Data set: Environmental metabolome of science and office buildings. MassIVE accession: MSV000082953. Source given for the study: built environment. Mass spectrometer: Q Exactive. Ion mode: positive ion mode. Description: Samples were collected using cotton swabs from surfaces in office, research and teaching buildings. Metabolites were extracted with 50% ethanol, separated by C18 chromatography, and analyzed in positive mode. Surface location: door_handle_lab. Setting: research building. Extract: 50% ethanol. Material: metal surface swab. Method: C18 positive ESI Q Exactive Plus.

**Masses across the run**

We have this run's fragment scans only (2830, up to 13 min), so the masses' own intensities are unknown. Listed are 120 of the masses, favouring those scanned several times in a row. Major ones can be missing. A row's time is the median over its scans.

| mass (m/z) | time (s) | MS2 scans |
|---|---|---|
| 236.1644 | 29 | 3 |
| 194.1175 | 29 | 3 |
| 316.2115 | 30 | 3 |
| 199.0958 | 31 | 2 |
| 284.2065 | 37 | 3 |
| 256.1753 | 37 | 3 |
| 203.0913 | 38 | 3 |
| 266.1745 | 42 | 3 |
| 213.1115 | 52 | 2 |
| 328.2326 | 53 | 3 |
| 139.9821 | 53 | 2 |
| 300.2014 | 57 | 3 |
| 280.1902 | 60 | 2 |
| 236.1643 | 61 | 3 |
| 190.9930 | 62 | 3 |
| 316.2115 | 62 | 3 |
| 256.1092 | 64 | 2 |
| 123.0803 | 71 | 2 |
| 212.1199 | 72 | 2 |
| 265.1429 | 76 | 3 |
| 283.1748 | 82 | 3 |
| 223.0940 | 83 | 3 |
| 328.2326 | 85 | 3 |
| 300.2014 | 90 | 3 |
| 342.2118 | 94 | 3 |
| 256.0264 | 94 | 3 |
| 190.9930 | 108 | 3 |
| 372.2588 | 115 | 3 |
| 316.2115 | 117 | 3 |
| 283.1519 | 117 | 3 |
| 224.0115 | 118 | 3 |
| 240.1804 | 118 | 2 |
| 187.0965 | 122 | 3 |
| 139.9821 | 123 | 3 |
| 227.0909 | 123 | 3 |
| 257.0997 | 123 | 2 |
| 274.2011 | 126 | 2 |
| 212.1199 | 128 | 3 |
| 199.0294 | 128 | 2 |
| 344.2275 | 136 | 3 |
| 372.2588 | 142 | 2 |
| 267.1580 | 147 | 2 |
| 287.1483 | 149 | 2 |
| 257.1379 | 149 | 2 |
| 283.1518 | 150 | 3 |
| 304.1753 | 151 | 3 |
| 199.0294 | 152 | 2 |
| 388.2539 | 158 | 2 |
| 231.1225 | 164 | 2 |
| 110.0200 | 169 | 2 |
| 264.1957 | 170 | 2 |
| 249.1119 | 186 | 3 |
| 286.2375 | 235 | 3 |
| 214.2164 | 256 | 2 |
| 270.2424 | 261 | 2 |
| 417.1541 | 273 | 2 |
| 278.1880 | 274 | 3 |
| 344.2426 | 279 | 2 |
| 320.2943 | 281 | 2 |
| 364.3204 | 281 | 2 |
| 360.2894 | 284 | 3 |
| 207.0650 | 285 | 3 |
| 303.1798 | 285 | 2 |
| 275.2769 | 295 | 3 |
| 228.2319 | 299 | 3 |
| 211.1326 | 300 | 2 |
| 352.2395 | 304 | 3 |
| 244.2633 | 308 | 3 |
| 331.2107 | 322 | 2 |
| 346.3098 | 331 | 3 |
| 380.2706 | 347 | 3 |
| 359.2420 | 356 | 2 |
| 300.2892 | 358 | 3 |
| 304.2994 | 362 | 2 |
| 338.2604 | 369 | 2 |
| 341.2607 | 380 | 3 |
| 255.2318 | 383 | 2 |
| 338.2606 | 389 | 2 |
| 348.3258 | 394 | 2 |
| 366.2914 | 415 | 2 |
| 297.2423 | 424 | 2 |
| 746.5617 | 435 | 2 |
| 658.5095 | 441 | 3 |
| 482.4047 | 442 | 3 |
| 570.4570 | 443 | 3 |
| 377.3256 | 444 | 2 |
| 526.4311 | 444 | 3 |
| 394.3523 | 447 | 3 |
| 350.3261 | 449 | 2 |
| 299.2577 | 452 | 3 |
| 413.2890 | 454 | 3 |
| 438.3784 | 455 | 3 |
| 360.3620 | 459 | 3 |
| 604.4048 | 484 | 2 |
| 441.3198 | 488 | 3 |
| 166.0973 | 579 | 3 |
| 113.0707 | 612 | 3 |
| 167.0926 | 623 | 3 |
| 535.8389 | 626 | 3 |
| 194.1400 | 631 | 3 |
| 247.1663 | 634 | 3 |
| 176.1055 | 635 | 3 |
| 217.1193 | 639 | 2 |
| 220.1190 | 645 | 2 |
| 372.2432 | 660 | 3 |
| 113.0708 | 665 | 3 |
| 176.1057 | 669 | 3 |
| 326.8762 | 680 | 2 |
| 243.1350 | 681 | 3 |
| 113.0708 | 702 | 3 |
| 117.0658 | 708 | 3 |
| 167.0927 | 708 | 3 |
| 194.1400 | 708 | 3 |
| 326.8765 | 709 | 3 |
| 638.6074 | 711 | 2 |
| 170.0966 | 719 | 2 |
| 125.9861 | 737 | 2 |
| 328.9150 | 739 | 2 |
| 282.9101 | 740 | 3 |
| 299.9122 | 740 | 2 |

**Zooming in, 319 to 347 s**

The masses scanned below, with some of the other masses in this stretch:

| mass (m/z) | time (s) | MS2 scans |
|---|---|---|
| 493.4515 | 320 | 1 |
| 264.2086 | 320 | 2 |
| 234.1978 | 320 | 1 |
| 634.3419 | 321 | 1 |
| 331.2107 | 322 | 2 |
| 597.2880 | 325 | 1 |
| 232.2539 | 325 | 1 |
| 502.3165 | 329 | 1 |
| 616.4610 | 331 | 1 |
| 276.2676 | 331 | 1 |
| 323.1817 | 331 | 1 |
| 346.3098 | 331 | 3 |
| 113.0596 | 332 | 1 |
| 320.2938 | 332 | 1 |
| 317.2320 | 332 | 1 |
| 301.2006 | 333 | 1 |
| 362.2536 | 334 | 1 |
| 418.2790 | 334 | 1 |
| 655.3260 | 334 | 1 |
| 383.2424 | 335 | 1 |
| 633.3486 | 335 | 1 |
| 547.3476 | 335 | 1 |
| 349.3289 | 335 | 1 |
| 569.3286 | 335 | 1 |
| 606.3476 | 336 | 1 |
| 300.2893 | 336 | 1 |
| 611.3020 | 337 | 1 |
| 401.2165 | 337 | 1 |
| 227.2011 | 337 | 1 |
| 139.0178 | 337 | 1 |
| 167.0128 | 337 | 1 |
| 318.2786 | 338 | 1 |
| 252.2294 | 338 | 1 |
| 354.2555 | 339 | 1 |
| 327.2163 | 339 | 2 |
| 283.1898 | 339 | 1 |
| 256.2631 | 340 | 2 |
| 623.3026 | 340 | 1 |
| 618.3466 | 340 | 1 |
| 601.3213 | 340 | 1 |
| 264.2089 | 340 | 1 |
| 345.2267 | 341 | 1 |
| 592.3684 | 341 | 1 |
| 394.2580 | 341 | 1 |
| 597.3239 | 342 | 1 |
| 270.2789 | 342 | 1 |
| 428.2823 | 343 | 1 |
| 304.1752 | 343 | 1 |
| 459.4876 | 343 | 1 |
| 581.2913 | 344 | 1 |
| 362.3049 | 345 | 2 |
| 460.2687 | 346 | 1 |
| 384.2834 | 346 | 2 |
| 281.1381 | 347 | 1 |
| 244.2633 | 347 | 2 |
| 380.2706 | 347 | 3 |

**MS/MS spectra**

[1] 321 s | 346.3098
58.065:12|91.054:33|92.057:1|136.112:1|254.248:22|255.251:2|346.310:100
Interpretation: The ion is C23H40NO+. Likely class: Benzene and substituted derivatives.
Fragment ions: 346.310 precursor | 254.248 C16H32NO+ (loss of C7H8) | 136.112 C9H14N+ | 91.054 C7H7+ | 58.065 C3H8N+

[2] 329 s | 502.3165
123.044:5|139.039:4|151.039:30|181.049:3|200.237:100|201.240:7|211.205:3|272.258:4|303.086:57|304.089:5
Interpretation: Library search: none. Candidate ion formulas, none certain: C29H44NO6+, score 0.69. If C29H44NO6+: assigned ions: 303.086 C16H15O6+, 200.237 C13H30N+, 151.039 C8H7O3+, 139.039 C7H7O3+, 123.044 C7H7O2+.

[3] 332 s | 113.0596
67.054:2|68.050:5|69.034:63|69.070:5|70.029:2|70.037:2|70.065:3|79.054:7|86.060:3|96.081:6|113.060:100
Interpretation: [M+H-H2O]+ of C6H10O3; best candidate, uncertain: (Hydroxyethyl)methacrylate, C=C(C)C(=O)OCCO.
Fragment ions: 113.060 precursor | 69.070 C5H9+ (loss of CO2) | 69.034 C4H5O+ (loss of C2H4O)
Ranked candidates for C6H10O3 [M+H-H2O]+: (Hydroxyethyl)methacrylate, C=C(C)C(=O)OCCO (67%) | other (33%)

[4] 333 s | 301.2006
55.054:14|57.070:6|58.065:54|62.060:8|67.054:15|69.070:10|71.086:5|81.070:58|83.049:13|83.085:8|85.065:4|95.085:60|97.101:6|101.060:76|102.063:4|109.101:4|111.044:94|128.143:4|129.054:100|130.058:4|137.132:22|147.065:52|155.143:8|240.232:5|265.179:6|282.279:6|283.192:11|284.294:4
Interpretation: The ion is C16H29O5+.
Fragment ions: 265.179 C16H25O3+ (loss of 2 H2O) | 155.143 C10H19O+ | 147.065 C6H11O4+ | 137.132 C10H17+ | 129.054 C6H9O3+ | 111.044 C6H7O2+ | 109.101 C8H13+ | 101.060 C5H9O2+ | 97.101 C7H13+ | 95.085 C7H11+ | 83.085 C6H11+ | 83.049 C5H7O+ | 81.070 C6H9+ | 71.086 C5H11+ | 69.070 C5H9+ | 67.054 C5H7+ | 57.070 C4H9+ | 55.054 C4H7+

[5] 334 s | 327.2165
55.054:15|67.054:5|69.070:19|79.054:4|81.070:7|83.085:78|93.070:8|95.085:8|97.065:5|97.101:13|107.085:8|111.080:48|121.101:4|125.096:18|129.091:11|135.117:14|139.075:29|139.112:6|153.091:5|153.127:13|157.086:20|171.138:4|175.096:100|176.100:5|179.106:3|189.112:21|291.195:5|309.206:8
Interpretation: Tentative composition C18H31O5+.
Fragment ions: 309.206 C18H29O4+ (loss of H2O) | 291.195 C18H27O3+ (loss of 2 H2O) | 189.112 C9H17O4+ | 175.096 C8H15O4+ | 157.086 C8H13O3+ | 153.127 C10H17O+ | 153.091 C9H13O2+ | 139.112 C9H15O+ | 139.075 C8H11O2+ | 135.117 C10H15+ | 129.091 C7H13O2+ | 125.096 C8H13O+ | 111.080 C7H11O+ | 107.085 C8H11+ | 97.101 C7H13+ | 97.065 C6H9O+ | 95.085 C7H11+ | 93.070 C7H9+ | 83.085 C6H11+ | 81.070 C6H9+ | 69.070 C5H9+ | 67.054 C5H7+ | 55.054 C4H7+

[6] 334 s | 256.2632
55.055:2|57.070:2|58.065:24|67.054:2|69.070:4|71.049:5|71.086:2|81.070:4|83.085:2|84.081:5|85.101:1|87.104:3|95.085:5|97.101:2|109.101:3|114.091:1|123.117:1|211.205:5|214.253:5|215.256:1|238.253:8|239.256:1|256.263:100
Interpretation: The ion is C16H34NO+. Possibly formed in the source.
Fragment ions: 256.263 precursor | 238.253 C16H32N+ (loss of H2O) | 214.253 C14H32N+ (loss of C2H2O) | 211.205 C14H27O+ (loss of C2H7N) | 123.117 C9H15+ | 109.101 C8H13+ | 97.101 C7H13+ | 95.085 C7H11+ | 85.101 C6H13+ | 84.081 C5H10N+ | 83.085 C6H11+ | 81.070 C6H9+ | 71.086 C5H11+ | 71.049 C4H7O+ | 69.070 C5H9+ | 67.054 C5H7+ | 58.065 C3H8N+ | 57.070 C4H9+ | 55.055 C4H7+

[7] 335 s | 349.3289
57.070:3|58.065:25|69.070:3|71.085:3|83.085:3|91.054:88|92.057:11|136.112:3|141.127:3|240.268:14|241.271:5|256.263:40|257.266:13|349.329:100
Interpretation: Likely formula C23H42NO ([M]+, ion C23H42NO+). The selected precursor is its M+1 isotope peak.

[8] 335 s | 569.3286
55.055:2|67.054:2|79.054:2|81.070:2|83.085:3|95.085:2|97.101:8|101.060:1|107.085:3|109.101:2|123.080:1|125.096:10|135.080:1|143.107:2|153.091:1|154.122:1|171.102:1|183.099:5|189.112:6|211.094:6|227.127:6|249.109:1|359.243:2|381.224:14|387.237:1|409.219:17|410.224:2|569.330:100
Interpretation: Tentative composition C28H50NaO10+.
Fragment ions: 569.330 precursor | 409.219 C20H34NaO7+ | 387.237 C20H35O7+ | 381.224 C19H34NaO6+ | 359.243 C19H35O6+ | 249.109 C12H18NaO4+ | 227.127 C12H19O4+ | 211.094 C9H16NaO4+ | 189.112 C9H17O4+ | 183.099 C8H16NaO3+ | 171.102 C9H15O3+ | 153.091 C9H13O2+ | 143.107 C8H15O2+ | 135.080 C9H11O+ | 125.096 C8H13O+ | 123.080 C8H11O+ | 109.101 C8H13+ | 107.085 C8H11+ | 101.060 C5H9O2+ | 97.101 C7H13+ | 95.085 C7H11+ | 83.085 C6H11+ | 81.070 C6H9+ | 79.054 C6H7+ | 67.054 C5H7+ | 55.055 C4H7+

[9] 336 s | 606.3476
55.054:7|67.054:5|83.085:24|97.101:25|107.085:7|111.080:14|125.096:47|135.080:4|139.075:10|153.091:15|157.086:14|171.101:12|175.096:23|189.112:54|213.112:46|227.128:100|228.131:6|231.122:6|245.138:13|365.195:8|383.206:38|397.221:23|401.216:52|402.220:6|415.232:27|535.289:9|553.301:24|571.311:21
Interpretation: Tentative composition C29H52NO12+.
Fragment ions: 571.311 C29H47O11+ (loss of H2O + NH3) | 553.301 C29H45O10+ (loss of 2 H2O + NH3) | 535.289 C29H43O9+ | 415.232 C21H35O8+ | 401.216 C20H33O8+ | 397.221 C21H33O7+ | 383.206 C20H31O7+ | 245.138 C12H21O5+ | 231.122 C11H19O5+ | 227.128 C12H19O4+ | 213.112 C11H17O4+ | 189.112 C9H17O4+ | 175.096 C8H15O4+ | 171.101 C9H15O3+ | 157.086 C8H13O3+ | 153.091 C9H13O2+ | 139.075 C8H11O2+ | 135.080 C9H11O+ | 125.096 C8H13O+ | 111.080 C7H11O+ | 107.085 C8H11+ | 97.101 C7H13+ | 83.085 C6H11+ | 67.054 C5H7+ | 55.054 C4H7+

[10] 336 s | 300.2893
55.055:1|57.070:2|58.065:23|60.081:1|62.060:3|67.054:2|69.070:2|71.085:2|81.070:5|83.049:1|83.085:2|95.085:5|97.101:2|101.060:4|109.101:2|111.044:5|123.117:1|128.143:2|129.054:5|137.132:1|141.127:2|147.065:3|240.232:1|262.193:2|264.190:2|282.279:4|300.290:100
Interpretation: Likely formula C18H37NO2 ([M+H]+, ion C18H38NO2+).
Fragment ions: 300.290 precursor | 282.279 C18H36NO+ (loss of H2O) | 240.232 C15H30NO+ (loss of C3H8O) | 141.127 C9H17O+ | 137.132 C10H17+ | 128.143 C8H18N+ | 109.101 C8H13+ | 101.060 C5H9O2+ | 97.101 C7H13+ | 95.085 C7H11+ | 83.085 C6H11+ | 81.070 C6H9+ | 71.085 C5H11+ | 69.070 C5H9+ | 67.054 C5H7+ | 62.060 C2H8NO+ | 58.065 C3H8N+ | 57.070 C4H9+ | 55.055 C4H7+

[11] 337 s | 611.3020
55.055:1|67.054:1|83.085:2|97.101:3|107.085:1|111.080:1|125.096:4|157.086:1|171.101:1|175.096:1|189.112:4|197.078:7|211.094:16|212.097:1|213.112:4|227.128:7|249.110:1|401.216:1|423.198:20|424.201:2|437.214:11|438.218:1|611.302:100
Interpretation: Tentative composition C29H48NaO12+.
Fragment ions: 611.302 precursor | 437.214 C21H34NaO8+ | 423.198 C20H32NaO8+ | 401.216 C20H33O8+ | 249.110 C12H18NaO4+ | 227.128 C12H19O4+ | 213.112 C11H17O4+ | 211.094 C9H16NaO4+ | 197.078 C8H14NaO4+ | 189.112 C9H17O4+ | 175.096 C8H15O4+ | 171.101 C9H15O3+ | 157.086 C8H13O3+ | 125.096 C8H13O+ | 111.080 C7H11O+ | 107.085 C8H11+ | 97.101 C7H13+ | 83.085 C6H11+ | 55.055 C4H7+

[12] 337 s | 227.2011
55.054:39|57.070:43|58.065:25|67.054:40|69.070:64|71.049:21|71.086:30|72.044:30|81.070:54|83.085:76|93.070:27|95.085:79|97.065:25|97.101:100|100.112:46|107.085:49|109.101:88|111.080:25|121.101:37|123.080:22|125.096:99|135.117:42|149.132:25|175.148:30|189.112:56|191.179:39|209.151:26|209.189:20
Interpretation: The ion is C14H27O2+. Likely class: Fatty Acyls.
Fragment ions: 209.189 C14H25O+ (loss of H2O) | 191.179 C14H23+ (loss of 2 H2O) | 175.148 C13H19+ | 149.132 C11H17+ | 125.096 C8H13O+ | 123.080 C8H11O+ | 121.101 C9H13+ | 111.080 C7H11O+ | 109.101 C8H13+ | 107.085 C8H11+ | 97.101 C7H13+ | 97.065 C6H9O+ | 95.085 C7H11+ | 93.070 C7H9+ | 83.085 C6H11+ | 81.070 C6H9+ | 71.086 C5H11+ | 71.049 C4H7O+ | 69.070 C5H9+ | 67.054 C5H7+ | 57.070 C4H9+ | 55.054 C4H7+

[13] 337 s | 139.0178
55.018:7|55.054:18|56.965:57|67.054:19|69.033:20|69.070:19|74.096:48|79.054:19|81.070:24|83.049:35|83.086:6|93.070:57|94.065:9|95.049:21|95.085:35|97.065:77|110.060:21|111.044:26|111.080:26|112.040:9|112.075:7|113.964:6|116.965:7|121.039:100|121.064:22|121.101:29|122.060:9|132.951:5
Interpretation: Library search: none. Formula: undetermined. Low-mass fragments fit 55.054 C4H7+.

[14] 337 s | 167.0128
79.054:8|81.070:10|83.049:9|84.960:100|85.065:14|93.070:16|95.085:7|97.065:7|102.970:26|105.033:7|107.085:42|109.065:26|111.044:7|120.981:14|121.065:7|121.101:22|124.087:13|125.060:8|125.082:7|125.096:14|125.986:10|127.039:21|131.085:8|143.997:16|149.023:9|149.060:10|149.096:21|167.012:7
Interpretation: Likely calcium adduct ion: CaC5H7N2O2+.

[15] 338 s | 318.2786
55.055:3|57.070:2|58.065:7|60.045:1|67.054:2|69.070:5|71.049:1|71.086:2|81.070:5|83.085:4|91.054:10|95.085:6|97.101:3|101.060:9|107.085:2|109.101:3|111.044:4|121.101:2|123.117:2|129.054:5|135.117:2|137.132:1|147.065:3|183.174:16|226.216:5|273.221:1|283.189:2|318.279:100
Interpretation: Tentative composition C21H36NO+. This scan alone may not settle the call.
Fragment ions: 318.279 precursor | 273.221 C19H29O+ (loss of C2H7N) | 226.216 C14H28NO+ (loss of C7H8) | 183.174 C12H23O+ | 137.132 C10H17+ | 135.117 C10H15+ | 123.117 C9H15+ | 121.101 C9H13+ | 109.101 C8H13+ | 107.085 C8H11+ | 97.101 C7H13+ | 95.085 C7H11+ | 91.054 C7H7+ | 83.085 C6H11+ | 81.070 C6H9+ | 71.086 C5H11+ | 71.049 C4H7O+ | 69.070 C5H9+ | 67.054 C5H7+ | 60.045 C2H6NO+ | 58.065 C3H8N+ | 57.070 C4H9+ | 55.055 C4H7+

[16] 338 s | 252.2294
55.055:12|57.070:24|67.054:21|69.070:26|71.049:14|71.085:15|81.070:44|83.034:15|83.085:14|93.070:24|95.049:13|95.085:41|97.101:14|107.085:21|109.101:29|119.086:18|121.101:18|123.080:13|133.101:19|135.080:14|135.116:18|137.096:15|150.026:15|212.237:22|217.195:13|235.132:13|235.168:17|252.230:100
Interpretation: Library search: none. Formula: undetermined. Low-mass fragments fit 71.085 C5H11+, 57.070 C4H9+.

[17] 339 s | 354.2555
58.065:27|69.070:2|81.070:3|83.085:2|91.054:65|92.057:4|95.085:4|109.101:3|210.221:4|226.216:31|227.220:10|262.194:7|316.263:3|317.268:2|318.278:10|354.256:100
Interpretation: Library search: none. Formula: undetermined. Losses from the precursor: HCl to 318.278. Low-mass fragments fit 95.085 C7H11+, 91.054 C7H7+, 81.070 C6H9+, 58.065 C3H8N+.

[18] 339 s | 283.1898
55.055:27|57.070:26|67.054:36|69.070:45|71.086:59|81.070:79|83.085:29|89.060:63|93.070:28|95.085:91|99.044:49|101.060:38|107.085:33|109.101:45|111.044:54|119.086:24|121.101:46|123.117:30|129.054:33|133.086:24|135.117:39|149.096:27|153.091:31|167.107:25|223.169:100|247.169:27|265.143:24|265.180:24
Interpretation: Likely formula C16H26O4 ([M+H]+, ion C16H27O4+).
Fragment ions: 265.180 C16H25O3+ (loss of H2O) | 247.169 C16H23O2+ (loss of 2 H2O) | 223.169 C14H23O2+ (loss of C2H4O2) | 167.107 C10H15O2+ | 153.091 C9H13O2+ | 149.096 C10H13O+ | 135.117 C10H15+ | 129.054 C6H9O3+ | 123.117 C9H15+ | 121.101 C9H13+ | 119.086 C9H11+ | 111.044 C6H7O2+ | 109.101 C8H13+ | 107.085 C8H11+ | 101.060 C5H9O2+ | 99.044 C5H7O2+ | 95.085 C7H11+ | 93.070 C7H9+ | 83.085 C6H11+ | 81.070 C6H9+ | 71.086 C5H11+ | 69.070 C5H9+ | 67.054 C5H7+ | 57.070 C4H9+ | 55.055 C4H7+

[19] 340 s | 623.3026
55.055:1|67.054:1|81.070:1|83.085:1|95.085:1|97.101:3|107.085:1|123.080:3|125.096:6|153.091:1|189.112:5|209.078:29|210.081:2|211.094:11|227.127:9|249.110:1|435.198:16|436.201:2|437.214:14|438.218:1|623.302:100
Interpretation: Tentative composition C30H48NaO12+.
Fragment ions: 623.302 precursor | 437.214 C21H34NaO8+ | 435.198 C21H32NaO8+ | 227.127 C12H19O4+ | 211.094 C9H16NaO4+ | 209.078 C9H14NaO4+ | 189.112 C9H17O4+ | 125.096 C8H13O+ | 123.080 C8H11O+ | 97.101 C7H13+ | 81.070 C6H9+

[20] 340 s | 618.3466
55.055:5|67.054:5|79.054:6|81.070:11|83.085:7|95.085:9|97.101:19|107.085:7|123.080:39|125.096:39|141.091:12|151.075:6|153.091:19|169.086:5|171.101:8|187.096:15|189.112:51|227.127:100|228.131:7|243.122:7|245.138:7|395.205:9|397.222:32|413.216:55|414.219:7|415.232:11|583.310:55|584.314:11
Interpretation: Tentative composition C30H52NO12+. This ion alone may not settle the call.
Fragment ions: 583.310 C30H47O11+ (loss of H2O + NH3) | 415.232 C21H35O8+ | 413.216 C21H33O8+ | 397.222 C21H33O7+ | 395.205 C21H31O7+ | 245.138 C12H21O5+ | 243.122 C12H19O5+ | 227.127 C12H19O4+ | 189.112 C9H17O4+ | 187.096 C9H15O4+ | 171.101 C9H15O3+ | 169.086 C9H13O3+ | 153.091 C9H13O2+ | 151.075 C9H11O2+ | 141.091 C8H13O2+ | 125.096 C8H13O+ | 123.080 C8H11O+ | 107.085 C8H11+ | 97.101 C7H13+ | 95.085 C7H11+ | 83.085 C6H11+ | 81.070 C6H9+ | 79.054 C6H7+ | 67.054 C5H7+ | 55.055 C4H7+

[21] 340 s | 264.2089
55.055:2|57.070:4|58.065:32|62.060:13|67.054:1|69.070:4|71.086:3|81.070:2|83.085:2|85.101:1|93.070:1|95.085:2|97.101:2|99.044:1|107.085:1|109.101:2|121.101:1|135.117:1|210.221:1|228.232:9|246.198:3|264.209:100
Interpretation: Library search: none. Formula: undetermined. Losses from the precursor: HCl to 228.232. Low-mass fragments fit 97.101 C7H13+, 95.085 C7H11+, 83.085 C6H11+, 81.070 C6H9+, 71.086 C5H11+, 69.070 C5H9+, 62.060 C2H8NO+, 58.065 C3H8N+, 57.070 C4H9+, 55.055 C4H7+.

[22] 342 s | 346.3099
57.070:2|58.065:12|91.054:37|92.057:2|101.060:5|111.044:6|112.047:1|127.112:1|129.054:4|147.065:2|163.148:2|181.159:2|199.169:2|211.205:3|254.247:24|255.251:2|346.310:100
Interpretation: Tentatively CC(=O)CCCCCCCCCCCC[N+](C)(C)Cc1ccccc1 or a related isomer (C23H40NO, [M]+). Likely class: Benzene and substituted derivatives.
Fragment ions: 346.310 precursor | 254.247 C16H32NO+ (loss of C7H8) | 211.205 C14H27O+ | 181.159 C12H21O+ | 163.148 C12H19+ | 91.054 C7H7+ | 58.065 C3H8N+ | 57.070 C4H9+

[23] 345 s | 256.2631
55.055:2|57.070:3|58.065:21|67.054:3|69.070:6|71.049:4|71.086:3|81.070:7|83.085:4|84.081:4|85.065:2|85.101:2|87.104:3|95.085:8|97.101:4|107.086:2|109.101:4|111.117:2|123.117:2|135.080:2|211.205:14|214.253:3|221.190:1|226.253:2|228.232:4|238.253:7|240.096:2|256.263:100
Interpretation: The ion is C16H34NO+.
Fragment ions: 256.263 precursor | 238.253 C16H32N+ (loss of H2O) | 228.232 C14H30NO+ (loss of C2H4) | 226.253 C15H32N+ (loss of CH2O) | 214.253 C14H32N+ (loss of C2H2O) | 211.205 C14H27O+ (loss of C2H7N) | 123.117 C9H15+ | 111.117 C8H15+ | 109.101 C8H13+ | 107.086 C8H11+ | 97.101 C7H13+ | 95.085 C7H11+ | 85.101 C6H13+ | 85.065 C5H9O+ | 84.081 C5H10N+ | 83.085 C6H11+ | 81.070 C6H9+ | 71.086 C5H11+ | 71.049 C4H7O+ | 69.070 C5H9+ | 67.054 C5H7+ | 58.065 C3H8N+ | 57.070 C4H9+ | 55.055 C4H7+

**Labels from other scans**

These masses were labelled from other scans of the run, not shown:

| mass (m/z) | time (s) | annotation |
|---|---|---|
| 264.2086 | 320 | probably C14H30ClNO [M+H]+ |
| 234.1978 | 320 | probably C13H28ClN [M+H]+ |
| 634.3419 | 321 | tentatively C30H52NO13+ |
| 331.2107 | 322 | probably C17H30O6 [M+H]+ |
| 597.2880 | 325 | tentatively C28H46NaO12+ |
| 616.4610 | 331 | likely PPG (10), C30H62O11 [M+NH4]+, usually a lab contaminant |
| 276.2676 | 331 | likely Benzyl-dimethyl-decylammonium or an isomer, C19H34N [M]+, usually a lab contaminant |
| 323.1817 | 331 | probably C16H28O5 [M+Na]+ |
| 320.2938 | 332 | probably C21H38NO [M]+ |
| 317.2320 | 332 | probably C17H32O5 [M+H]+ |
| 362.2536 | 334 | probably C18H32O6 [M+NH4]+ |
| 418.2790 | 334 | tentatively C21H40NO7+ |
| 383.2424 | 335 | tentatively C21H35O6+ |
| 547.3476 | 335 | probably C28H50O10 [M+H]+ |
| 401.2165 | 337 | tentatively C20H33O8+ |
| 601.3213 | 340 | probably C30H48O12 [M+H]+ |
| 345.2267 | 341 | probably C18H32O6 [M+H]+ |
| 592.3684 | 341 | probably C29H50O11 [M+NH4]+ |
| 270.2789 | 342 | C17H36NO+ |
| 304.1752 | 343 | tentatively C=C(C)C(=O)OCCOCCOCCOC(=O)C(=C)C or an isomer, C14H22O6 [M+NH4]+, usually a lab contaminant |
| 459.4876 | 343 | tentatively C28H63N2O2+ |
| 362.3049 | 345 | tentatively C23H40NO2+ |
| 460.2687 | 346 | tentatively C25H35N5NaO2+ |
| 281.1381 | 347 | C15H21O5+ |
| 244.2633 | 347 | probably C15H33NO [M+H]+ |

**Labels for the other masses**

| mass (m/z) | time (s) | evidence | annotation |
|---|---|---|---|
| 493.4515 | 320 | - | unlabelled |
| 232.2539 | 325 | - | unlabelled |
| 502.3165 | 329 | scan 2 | unlabelled |
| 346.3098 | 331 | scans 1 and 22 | tentatively CC(=O)CCCCCCCCCCCC[N+](C)(C)Cc1ccccc1 or an isomer, C23H40NO [M]+, usually a lab contaminant |
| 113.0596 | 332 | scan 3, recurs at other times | tentatively (Hydroxyethyl)methacrylate, C6H10O3 [M+H-H2O]+, usually a lab contaminant (perhaps background, or a peak's tail) |
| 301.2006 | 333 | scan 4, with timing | probably [M+H]+ of the molecule that gives 323.1817 (C16H28O5) |
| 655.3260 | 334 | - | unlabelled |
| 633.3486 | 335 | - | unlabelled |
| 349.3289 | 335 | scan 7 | perhaps an isotope peak of C23H42NO+ |
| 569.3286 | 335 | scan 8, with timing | probably [M+Na]+ of the molecule that gives 547.3476 (C28H50O10) |
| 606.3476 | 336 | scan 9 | tentatively C29H52NO12+ |
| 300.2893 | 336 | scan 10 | probably C18H37NO2 [M+H]+ |
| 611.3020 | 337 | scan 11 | tentatively C29H48NaO12+ |
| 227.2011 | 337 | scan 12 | C14H27O2+ |
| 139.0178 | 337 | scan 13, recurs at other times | unlabelled (perhaps background, or a peak's tail) |
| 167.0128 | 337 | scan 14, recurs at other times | probably a calcium adduct ion (perhaps background, or a peak's tail) |
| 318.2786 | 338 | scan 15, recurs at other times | tentatively C21H36NO+ (perhaps background, or a peak's tail) |
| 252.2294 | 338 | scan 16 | unlabelled |
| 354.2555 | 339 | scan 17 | unlabelled |
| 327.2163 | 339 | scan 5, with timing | probably [M+H-H2O]+ of the molecule that gives 345.2267 (C18H32O6) |
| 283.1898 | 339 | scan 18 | probably C16H26O4 [M+H]+ |
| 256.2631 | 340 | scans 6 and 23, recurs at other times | C16H34NO+ (perhaps background, or a peak's tail) |
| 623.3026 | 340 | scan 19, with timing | probably [M+Na]+ of the molecule that gives 601.3213 (C30H48O12) |
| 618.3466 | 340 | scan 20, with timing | probably [M+NH4]+ of the molecule that gives 601.3213 (C30H48O12) |
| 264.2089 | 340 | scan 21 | unlabelled |
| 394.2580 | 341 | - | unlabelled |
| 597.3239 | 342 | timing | probably [M+Na]+ of the molecule that gives 592.3684 (C29H50O11) |
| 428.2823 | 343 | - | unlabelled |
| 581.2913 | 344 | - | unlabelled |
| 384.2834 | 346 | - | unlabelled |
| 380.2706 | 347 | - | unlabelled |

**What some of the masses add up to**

- At 331 s, 2 masses probably come from one molecule, C16H28O5: 323.1817 [M+Na]+ and 301.2006 [M+H]+.
- At 335 s, 2 masses probably come from one molecule, C28H50O10: 547.3476 [M+H]+ and 569.3286 [M+Na]+.
- At 340 s, 3 masses probably come from one molecule, C30H48O12: 601.3213 [M+H]+, 623.3026 [M+Na]+ and 618.3466 [M+NH4]+.
- At 341 s, 2 masses probably come from one molecule, C18H32O6: 345.2267 [M+H]+ and 327.2163 [M+H-H2O]+.
- At 341 s, 2 masses probably come from one molecule, C29H50O11: 592.3684 [M+NH4]+ and 597.3239 [M+Na]+.